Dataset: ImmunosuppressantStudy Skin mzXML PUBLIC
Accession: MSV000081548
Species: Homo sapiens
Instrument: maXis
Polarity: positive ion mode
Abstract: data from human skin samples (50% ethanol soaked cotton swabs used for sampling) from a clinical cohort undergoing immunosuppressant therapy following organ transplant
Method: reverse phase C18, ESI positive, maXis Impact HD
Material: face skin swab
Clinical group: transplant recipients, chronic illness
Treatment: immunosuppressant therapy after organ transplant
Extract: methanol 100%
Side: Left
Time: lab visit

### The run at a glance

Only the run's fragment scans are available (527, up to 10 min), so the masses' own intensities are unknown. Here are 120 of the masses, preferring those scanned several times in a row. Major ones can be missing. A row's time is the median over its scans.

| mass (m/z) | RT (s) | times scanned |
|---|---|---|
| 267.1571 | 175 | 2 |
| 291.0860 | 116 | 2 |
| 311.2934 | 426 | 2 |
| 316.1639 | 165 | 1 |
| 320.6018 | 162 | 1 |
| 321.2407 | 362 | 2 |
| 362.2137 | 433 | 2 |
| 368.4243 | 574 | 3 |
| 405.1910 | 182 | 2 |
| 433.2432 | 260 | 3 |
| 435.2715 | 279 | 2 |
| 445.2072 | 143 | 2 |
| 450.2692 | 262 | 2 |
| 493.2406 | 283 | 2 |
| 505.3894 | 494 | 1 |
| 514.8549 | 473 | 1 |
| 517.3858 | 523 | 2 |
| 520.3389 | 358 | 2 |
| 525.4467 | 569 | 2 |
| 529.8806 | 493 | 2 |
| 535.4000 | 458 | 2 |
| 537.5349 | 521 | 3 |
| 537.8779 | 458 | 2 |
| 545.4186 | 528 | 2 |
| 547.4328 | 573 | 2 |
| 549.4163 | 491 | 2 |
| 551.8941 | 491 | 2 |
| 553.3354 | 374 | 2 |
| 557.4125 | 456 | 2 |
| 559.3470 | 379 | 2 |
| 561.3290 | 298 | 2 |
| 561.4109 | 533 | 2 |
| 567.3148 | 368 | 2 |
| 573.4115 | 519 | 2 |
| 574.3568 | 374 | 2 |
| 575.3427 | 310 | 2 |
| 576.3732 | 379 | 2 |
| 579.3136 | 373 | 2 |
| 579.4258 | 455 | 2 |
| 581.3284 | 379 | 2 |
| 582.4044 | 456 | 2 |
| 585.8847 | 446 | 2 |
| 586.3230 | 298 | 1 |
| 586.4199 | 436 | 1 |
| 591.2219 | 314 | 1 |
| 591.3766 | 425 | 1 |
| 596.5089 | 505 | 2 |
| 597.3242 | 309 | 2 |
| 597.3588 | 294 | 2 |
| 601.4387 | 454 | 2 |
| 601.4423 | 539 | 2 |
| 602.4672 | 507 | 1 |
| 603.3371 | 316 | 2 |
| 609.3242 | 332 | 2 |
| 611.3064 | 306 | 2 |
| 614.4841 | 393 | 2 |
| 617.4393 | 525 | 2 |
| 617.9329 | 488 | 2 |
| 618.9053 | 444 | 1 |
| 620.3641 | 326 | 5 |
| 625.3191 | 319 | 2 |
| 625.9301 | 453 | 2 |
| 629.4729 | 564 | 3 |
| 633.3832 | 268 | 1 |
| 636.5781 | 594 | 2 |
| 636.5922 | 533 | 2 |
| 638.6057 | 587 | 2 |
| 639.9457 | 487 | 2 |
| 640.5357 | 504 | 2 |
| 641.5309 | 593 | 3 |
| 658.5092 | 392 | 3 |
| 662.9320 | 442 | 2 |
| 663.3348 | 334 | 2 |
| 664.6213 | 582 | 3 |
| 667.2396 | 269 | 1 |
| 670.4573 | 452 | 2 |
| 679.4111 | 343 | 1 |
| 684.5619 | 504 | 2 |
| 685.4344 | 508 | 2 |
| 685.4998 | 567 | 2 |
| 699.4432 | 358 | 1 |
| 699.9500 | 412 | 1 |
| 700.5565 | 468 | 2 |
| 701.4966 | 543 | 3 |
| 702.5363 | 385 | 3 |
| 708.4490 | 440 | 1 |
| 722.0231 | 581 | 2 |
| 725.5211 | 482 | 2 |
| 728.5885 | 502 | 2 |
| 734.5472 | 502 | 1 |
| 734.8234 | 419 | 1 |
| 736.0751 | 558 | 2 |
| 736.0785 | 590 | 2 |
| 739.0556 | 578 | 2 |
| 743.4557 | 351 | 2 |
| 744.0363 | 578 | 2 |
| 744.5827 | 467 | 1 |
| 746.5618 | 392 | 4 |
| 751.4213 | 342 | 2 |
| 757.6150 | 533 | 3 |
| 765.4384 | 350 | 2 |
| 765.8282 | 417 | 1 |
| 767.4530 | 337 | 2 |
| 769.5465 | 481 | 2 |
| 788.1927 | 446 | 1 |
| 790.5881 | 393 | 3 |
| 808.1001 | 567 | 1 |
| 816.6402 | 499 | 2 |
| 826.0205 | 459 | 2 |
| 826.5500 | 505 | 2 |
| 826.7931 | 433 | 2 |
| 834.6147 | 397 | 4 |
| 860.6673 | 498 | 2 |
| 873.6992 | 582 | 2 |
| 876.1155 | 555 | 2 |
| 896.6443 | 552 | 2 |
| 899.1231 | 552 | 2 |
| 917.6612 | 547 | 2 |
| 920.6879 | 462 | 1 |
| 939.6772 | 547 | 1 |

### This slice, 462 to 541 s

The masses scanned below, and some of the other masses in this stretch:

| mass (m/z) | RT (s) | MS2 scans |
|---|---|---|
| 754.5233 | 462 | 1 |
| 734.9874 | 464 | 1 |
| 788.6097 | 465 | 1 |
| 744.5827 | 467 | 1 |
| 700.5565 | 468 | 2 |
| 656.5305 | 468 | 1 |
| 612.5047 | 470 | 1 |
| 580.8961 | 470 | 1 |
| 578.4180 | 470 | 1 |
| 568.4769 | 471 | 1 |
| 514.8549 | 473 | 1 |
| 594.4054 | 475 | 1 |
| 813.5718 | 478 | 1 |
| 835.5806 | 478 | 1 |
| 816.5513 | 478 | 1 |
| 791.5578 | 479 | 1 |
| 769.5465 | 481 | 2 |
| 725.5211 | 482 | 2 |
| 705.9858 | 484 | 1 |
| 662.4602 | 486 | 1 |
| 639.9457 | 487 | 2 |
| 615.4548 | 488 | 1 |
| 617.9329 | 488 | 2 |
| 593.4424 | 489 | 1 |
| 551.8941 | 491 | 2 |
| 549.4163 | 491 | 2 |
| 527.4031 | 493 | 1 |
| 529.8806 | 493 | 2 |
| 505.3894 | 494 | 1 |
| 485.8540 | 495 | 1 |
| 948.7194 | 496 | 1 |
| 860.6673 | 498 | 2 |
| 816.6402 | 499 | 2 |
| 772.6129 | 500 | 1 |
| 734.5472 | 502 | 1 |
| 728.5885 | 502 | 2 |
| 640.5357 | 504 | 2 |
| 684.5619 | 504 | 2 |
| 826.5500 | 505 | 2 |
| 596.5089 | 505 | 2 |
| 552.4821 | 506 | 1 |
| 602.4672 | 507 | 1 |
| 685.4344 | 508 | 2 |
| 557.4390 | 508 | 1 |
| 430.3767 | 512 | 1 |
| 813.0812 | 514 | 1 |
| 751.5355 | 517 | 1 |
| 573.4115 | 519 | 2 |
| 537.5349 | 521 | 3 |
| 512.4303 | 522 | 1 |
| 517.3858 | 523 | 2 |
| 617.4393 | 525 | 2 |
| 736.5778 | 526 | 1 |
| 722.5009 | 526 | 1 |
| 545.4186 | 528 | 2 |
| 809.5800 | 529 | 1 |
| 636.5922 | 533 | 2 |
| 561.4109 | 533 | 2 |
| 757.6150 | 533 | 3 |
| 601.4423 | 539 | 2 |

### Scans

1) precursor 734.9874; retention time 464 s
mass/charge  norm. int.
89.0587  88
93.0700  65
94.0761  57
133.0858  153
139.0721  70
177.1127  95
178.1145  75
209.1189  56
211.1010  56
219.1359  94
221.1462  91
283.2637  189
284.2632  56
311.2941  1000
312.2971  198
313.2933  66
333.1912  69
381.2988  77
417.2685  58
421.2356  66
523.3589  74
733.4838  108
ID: Small ions: 93.0700 C7H9+, 89.0587 C4H9O2+.

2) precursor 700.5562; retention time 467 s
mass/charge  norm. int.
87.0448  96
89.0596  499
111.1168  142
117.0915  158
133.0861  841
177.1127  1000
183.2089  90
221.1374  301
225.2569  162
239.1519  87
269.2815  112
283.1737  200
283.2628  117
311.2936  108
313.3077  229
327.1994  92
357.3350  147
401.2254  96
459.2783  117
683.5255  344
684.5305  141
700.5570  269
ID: C36H78NO11+; most likely C36H74O11 as [M+NH4]+. No structure assigned.
Peak formulas, by exact mass: 87.0448: C4H7O2+ | 89.0596: C4H9O2+ | 111.1168: C8H15+ | 117.0915: C6H13O2+ | 225.2569: C16H33+ | 283.1737: C12H27O7+ | 327.1994: C14H31O8+ | 357.3350: C22H45O3+ | 459.2783: C20H43O11+ | 700.5570: C36H78NO11+ precursor
Structure candidates for C36H74O11 [M+NH4]+, most likely first: CCCCCCCCCCCCCCCCOCCOCCOCCOCCOCCOCCOCCOCCOCCOCCO (0.44) | not listed (0.56)

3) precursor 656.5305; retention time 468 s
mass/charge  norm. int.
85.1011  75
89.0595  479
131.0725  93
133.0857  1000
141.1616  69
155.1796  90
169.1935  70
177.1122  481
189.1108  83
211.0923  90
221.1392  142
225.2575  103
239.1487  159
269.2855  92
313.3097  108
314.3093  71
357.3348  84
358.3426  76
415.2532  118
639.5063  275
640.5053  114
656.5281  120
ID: C34H74NO10+; most likely C34H70O10 as [M+NH4]+. No structure assigned.
Peak formulas, by exact mass: 85.1011: C6H13+ | 155.1796: C11H23+ | 225.2575: C16H33+ | 239.1487: C10H23O6+ | 269.2855: C18H37O+ | 313.3097: C20H41O2+ | 357.3348: C22H45O3+ | 415.2532: C18H39O10+ | 639.5063: C34H71O10+ loss of NH3 | 656.5281: C34H74NO10+ precursor
Structure candidates for C34H70O10 [M+NH4]+, most likely first: CCCCCCCCCCCCCCCCOCCOCCOCCOCCOCCOCCOCCOCCOCCO (0.43) | not listed (0.57)

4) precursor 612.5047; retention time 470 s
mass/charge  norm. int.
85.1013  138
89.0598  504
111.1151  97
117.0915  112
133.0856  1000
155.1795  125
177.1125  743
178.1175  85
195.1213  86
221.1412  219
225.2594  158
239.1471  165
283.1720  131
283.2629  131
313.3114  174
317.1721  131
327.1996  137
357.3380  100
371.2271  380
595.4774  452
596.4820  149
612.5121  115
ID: Ion formula C32H70NO9+; adduct and structure open.
Peak formulas, by exact mass: 85.1013: C6H13+ | 117.0915: C6H13O2+ | 155.1795: C11H23+ | 313.3114: C20H41O2+ | 327.1996: C14H31O8+ | 371.2271: C16H35O9+ | 595.4774: C32H67O9+ loss of NH3

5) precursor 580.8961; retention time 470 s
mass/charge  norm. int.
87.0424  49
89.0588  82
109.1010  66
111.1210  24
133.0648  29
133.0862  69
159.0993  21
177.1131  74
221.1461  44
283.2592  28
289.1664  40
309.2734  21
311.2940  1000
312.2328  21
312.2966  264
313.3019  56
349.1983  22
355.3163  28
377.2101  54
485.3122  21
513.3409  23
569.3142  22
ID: Small ions: 109.1010 C8H13+, 89.0588 C4H9O2+.

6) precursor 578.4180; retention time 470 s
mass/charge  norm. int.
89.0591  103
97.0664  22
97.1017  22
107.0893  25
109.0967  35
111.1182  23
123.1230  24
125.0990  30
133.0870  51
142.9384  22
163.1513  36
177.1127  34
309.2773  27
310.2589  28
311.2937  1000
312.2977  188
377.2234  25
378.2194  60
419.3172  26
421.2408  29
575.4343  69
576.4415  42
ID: Small ions: 89.0591 C4H9O2+. Formula candidates: C37H56NO4+, score 0.09.

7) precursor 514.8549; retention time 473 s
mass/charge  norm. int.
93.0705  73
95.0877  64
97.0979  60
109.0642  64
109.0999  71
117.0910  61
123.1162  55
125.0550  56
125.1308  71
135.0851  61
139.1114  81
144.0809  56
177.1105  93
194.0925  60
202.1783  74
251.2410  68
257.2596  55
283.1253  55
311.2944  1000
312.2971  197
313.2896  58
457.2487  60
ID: Small ions: 144.0809 C10H10N+, 123.1162 C9H15+, 93.0705 C7H9+.

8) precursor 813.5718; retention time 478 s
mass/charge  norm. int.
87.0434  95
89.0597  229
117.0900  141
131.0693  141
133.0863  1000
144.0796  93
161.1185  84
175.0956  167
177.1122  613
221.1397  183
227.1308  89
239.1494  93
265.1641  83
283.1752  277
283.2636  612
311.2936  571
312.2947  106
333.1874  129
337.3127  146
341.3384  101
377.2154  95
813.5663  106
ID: Small ions: 89.0597 C4H9O2+, 87.0434 C4H7O2+. Often a marker: 89.0597 (polyethylene glycol unit); isomers are possible.

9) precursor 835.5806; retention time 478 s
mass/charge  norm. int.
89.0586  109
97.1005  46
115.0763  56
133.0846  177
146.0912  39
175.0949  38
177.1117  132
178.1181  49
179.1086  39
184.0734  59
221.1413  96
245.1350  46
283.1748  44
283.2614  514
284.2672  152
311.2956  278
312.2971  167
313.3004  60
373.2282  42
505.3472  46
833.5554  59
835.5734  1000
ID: Tentative composition C42H84NaO14+. This ion alone may not settle the call.

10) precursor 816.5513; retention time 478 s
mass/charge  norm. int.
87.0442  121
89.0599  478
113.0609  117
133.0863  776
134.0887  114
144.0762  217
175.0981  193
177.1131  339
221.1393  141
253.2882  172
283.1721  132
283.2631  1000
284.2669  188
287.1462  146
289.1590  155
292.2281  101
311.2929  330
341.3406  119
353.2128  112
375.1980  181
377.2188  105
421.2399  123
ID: Small ions: 144.0762 C5H10N3O2+, 89.0599 C4H9O2+, 87.0442 C4H7O2+. Often a marker: 89.0599 (polyethylene glycol unit); isomers are possible.

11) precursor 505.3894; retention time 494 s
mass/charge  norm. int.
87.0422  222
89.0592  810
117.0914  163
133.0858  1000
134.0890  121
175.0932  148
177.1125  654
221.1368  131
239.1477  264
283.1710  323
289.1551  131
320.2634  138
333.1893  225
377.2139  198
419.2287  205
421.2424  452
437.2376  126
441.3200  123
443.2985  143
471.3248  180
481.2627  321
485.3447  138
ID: Small ions: 117.0914 C6H13O2+, 89.0592 C4H9O2+. Often a marker: 89.0592 (polyethylene glycol unit); isomers are possible.

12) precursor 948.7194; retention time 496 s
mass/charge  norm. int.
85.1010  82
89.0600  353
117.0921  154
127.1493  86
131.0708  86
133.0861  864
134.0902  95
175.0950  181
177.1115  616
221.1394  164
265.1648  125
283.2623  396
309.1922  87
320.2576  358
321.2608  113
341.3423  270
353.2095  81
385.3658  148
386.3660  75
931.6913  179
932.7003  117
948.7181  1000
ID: Ion formula C48H102NO16+; adduct and structure open.
Peak formulas, by exact mass: 85.1010: C6H13+ | 89.0600: C4H9O2+ | 131.0708: C6H11O3+ | 265.1648: C12H25O6+ | 309.1922: C14H29O7+ | 320.2576: C20H34NO2+ | 341.3423: C22H45O2+ | 353.2095: C23H29O3+ | 385.3658: C24H49O3+ | 931.6913: C48H99O16+ loss of NH3 | 948.7181: C48H102NO16+ precursor

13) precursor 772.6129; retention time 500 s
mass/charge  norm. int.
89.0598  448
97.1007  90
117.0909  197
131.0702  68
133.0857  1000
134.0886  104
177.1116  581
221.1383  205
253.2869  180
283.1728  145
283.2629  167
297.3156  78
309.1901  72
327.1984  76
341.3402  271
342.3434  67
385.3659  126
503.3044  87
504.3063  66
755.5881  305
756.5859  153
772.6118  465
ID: C40H86NO12+; most likely C40H82O12 as [M+NH4]+. No structure assigned.
Peak formulas, by exact mass: 89.0598: C4H9O2+ | 97.1007: C7H13+ | 117.0909: C6H13O2+ | 131.0702: C6H11O3+ | 297.3156: C20H41O+ | 309.1901: C14H29O7+ | 341.3402: C22H45O2+ | 385.3659: C24H49O3+ | 503.3044: C22H47O12+ | 755.5881: C40H83O12+ loss of NH3 | 756.5859: C39H82NO12+ loss of CH4 | 772.6118: C40H86NO12+ precursor
Structure candidates for C40H82O12 [M+NH4]+, most likely first: CCCCCCCCCCCCCCCCCCOCCOCCOCCOCCOCCOCCOCCOCCOCCOCCOCCO (0.45) | not listed (0.55)

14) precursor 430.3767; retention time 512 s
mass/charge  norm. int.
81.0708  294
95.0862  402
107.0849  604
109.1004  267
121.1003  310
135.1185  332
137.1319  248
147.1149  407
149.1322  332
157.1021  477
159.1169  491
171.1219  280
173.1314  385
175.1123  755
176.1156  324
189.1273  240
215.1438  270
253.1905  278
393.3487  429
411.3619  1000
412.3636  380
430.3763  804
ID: C29H49O2+; most likely C29H48O2 as [M+H]+. No structure assigned. The selected precursor is its M+1 isotope peak.

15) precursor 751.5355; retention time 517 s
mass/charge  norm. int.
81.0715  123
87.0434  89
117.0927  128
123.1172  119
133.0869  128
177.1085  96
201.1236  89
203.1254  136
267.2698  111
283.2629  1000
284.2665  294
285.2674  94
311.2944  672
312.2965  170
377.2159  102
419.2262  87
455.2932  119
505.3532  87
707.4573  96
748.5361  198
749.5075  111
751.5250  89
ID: Small ions: 123.1172 C9H15+, 87.0434 C4H7O2+.

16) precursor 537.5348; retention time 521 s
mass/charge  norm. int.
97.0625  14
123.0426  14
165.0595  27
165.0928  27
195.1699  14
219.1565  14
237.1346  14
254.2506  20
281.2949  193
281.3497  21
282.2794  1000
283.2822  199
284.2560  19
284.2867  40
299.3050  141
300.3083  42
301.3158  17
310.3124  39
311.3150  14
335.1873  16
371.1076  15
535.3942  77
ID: Tentative composition C34H69N2O2+. A better scan would help confirm this.
Peak formulas, by exact mass: 281.2949: C18H37N2+ | 282.2794: C18H36NO+ | 299.3050: C18H39N2O+
Structure candidates for C34H68N2O2 [M+H]+, most likely first: N-[2-(hexadecanoylamino)ethyl]hexadecanamide, CCCCCCCCCCCCCCCC(=O)NCCNC(=O)CCCCCCCCCCCCCCC (0.25) | 2-hexyl-N-[2-(2-hexyldecanoylamino)ethyl]decanamide, CCCCCCCCC(CCCCCC)C(=O)NCCNC(=O)C(CCCCCC)CCCCCCCC (0.03) | not listed (0.72)

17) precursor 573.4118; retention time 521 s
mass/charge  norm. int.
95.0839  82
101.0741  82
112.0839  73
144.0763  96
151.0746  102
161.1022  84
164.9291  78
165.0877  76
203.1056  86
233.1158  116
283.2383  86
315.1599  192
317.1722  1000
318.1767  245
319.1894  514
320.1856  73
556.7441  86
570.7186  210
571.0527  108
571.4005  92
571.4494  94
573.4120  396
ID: C33H58NaO6+; most likely C33H58O6 as [M+Na]+. No structure assigned. A better scan would help confirm this.
Peak formulas, by exact mass: 151.0746: C9H11O2+ | 165.0877: C8H14NaO2+ | 317.1722: C17H26NaO4+ | 573.4120: C33H58NaO6+ precursor

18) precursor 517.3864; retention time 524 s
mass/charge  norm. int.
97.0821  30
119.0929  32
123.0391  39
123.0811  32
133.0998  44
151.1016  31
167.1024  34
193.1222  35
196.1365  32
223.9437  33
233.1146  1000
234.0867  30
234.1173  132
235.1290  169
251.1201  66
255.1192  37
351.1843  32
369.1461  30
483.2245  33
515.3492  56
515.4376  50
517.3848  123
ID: C30H54NaO5+; most likely C30H54O5 as [M+Na]+. No structure assigned. This ion alone may not settle the call.
Peak formulas, by exact mass: 233.1146: C12H18NaO3+ | 517.3848: C30H54NaO5+ precursor

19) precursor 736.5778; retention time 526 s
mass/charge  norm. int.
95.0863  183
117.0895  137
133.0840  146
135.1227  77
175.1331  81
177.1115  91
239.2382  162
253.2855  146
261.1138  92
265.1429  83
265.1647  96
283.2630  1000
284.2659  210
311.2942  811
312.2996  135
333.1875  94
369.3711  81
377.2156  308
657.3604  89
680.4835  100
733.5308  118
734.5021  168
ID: Small ions: 95.0863 C7H11+.

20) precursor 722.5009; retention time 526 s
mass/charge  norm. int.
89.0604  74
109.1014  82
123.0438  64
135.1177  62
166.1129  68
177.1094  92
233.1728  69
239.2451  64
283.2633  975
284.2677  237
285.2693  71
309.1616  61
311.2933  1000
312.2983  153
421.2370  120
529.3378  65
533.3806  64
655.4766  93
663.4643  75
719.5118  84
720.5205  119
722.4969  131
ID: Small ions: 135.1177 C10H15+, 109.1014 C8H13+, 89.0604 C4H9O2+.

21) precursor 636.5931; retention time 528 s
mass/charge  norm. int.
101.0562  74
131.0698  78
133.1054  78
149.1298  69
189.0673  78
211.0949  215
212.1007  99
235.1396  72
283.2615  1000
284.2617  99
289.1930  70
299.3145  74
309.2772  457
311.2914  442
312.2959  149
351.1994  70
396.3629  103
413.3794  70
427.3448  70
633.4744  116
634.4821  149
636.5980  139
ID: Tentative composition C40H78NO4+.
Peak formulas, by exact mass: 131.0698: C6H11O3+ | 309.2772: C20H37O2+ | 636.5980: C40H78NO4+ precursor

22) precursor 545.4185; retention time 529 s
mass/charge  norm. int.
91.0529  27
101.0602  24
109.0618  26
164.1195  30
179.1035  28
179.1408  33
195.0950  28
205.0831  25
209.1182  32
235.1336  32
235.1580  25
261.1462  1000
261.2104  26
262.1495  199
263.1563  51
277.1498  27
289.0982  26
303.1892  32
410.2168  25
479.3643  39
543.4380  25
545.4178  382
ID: Tentative composition C32H58NaO5+.
Peak formulas, by exact mass: 261.1462: C14H22NaO3+ | 545.4178: C32H58NaO5+ precursor

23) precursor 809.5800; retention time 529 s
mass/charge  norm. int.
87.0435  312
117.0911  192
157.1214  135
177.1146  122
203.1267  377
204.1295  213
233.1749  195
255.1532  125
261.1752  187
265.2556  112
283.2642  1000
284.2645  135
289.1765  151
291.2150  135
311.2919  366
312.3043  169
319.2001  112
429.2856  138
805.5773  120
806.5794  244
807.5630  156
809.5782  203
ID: Small ions: 87.0435 C4H7O2+.

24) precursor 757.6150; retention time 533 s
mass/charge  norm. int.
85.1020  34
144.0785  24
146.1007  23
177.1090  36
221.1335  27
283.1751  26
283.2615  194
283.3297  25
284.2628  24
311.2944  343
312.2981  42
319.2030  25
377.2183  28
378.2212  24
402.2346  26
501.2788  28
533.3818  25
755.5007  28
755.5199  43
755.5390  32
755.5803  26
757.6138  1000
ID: Tentative composition C42H86NaO9+. This ion alone may not settle the call.
Peak formulas, by exact mass: 85.1020: C6H13+ | 283.1751: C12H27O7+ | 757.6138: C42H86NaO9+ precursor

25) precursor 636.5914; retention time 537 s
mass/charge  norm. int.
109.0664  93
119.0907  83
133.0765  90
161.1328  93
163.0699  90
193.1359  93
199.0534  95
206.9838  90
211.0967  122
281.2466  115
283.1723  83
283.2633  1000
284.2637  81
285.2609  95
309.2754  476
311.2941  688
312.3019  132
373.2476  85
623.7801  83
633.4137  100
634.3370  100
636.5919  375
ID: C40H78NO4+; most likely C40H78NO4 as [M]+. No structure assigned. A better scan would help confirm this.
Peak formulas, by exact mass: 161.1328: C12H17+ | 211.0967: C11H15O4+ | 281.2466: C18H33O2+ | 636.5919: C40H78NO4+ precursor
Structure candidates for C40H78NO4 [M]+, most likely first: CCCCCCCCC=CCCCCCCCC(=O)OCC[N+](C)(C)CCOC(=O)CCCCCCCCCCCCCCC (in silico) (0.15) | not listed (0.85)

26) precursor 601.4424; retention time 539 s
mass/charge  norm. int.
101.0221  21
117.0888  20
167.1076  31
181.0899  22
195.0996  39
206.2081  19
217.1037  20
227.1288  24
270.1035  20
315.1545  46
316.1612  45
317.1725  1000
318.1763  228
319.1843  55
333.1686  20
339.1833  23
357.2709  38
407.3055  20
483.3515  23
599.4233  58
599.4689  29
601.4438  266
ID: Tentative composition C37H61O6+. A better scan would help confirm this.

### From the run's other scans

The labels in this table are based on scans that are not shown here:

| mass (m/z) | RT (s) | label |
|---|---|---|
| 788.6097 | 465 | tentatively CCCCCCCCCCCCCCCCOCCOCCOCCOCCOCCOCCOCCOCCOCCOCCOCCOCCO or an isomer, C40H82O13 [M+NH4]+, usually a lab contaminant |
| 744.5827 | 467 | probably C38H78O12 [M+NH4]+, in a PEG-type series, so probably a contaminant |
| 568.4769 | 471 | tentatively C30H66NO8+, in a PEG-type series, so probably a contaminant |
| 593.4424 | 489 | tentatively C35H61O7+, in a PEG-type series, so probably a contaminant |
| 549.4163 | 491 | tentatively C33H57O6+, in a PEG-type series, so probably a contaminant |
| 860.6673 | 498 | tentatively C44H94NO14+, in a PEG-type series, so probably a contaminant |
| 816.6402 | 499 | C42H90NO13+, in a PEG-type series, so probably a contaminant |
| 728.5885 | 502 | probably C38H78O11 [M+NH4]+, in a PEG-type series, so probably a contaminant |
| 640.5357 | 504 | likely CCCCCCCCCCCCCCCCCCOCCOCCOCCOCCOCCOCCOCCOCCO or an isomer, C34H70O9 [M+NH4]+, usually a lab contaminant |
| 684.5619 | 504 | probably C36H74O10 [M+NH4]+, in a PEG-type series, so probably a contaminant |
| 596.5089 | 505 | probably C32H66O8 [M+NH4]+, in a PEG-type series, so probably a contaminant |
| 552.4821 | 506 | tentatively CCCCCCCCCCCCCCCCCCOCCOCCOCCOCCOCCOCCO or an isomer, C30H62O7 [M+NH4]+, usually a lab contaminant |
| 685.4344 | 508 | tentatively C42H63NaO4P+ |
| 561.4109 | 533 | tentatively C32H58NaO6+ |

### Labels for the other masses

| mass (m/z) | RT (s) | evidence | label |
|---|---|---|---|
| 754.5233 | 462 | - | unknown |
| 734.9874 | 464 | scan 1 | unknown |
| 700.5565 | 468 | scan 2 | probably C36H74O11 [M+NH4]+, in a PEG-type series, so probably a contaminant |
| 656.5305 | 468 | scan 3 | probably C34H70O10 [M+NH4]+, in a PEG-type series, so probably a contaminant |
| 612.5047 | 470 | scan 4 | C32H70NO9+, in a PEG-type series, so probably a contaminant |
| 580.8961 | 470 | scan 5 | unknown |
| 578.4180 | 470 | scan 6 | unknown |
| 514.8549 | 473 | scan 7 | unknown |
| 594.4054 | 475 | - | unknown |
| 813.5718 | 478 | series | probably a PEG-type polymer or detergent, in a series 44.026 Da apart in neutral mass |
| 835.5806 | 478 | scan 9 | tentatively C42H84NaO14+, in a PEG-type series, so probably a contaminant |
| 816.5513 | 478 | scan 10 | unknown |
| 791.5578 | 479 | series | probably a PEG-type polymer or detergent, in a series 44.026 Da apart in neutral mass |
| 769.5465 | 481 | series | probably a PEG-type polymer or detergent, in a series 44.026 Da apart in neutral mass |
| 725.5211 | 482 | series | probably a PEG-type polymer or detergent, in a series 44.026 Da apart in neutral mass |
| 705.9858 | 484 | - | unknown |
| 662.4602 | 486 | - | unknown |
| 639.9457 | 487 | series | probably a PEG-type polymer or detergent, in a series 44.026 Da apart in neutral mass |
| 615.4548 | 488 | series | probably a PEG-type polymer or detergent, in a series 44.026 Da apart in neutral mass |
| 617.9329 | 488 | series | probably a PEG-type polymer or detergent, in a series 44.026 Da apart in neutral mass |
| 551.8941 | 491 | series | probably a PEG-type polymer or detergent, in a series 44.026 Da apart in neutral mass |
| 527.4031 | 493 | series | probably a PEG-type polymer or detergent, in a series 44.026 Da apart in neutral mass |
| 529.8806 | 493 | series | probably a PEG-type polymer or detergent, in a series 44.026 Da apart in neutral mass |
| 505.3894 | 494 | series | probably a PEG-type polymer or detergent, in a series 44.026 Da apart in neutral mass |
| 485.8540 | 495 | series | probably a PEG-type polymer or detergent, in a series 44.026 Da apart in neutral mass |
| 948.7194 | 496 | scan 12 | C48H102NO16+, in a PEG-type series, so probably a contaminant |
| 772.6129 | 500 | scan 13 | probably C40H82O12 [M+NH4]+, in a PEG-type series, so probably a contaminant |
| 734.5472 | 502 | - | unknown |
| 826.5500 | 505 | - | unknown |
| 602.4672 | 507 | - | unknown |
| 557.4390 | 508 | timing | probably [M+Na]+ of the molecule that gives 552.4821 (tentatively CCCCCCCCCCCCCCCCCCOCCOCCOCCOCCOCCOCCO or an isomer), usually a lab contaminant |
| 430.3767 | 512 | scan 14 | perhaps an isotope peak of C29H49O2+ |
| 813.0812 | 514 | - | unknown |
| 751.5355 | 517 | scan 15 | unknown |
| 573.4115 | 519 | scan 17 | probably C33H58O6 [M+Na]+ |
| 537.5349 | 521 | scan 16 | tentatively C34H69N2O2+ |
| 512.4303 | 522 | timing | probably [M+NH4]+ of the molecule that gives 517.3858 (C30H54O5) |
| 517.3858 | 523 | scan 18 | probably C30H54O5 [M+Na]+ |
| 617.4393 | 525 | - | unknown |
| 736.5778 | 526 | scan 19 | unknown |
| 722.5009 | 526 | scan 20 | unknown |
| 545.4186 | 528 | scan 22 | tentatively C32H58NaO5+ |
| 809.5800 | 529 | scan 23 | unknown |
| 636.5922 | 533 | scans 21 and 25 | probably C40H78NO4 [M]+ |
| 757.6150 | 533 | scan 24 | tentatively C42H86NaO9+ |
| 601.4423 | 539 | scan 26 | tentatively C37H61O6+ |

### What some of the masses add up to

- At 506 s, 2 masses probably come from one molecule, tentatively CCCCCCCCCCCCCCCCCCOCCOCCOCCOCCOCCOCCO or an isomer (C30H62O7), usually a lab contaminant: 552.4821 [M+NH4]+ and 557.4390 [M+Na]+.
- At 523 s, 2 masses probably come from one molecule, C30H54O5: 517.3858 [M+Na]+ and 512.4303 [M+NH4]+.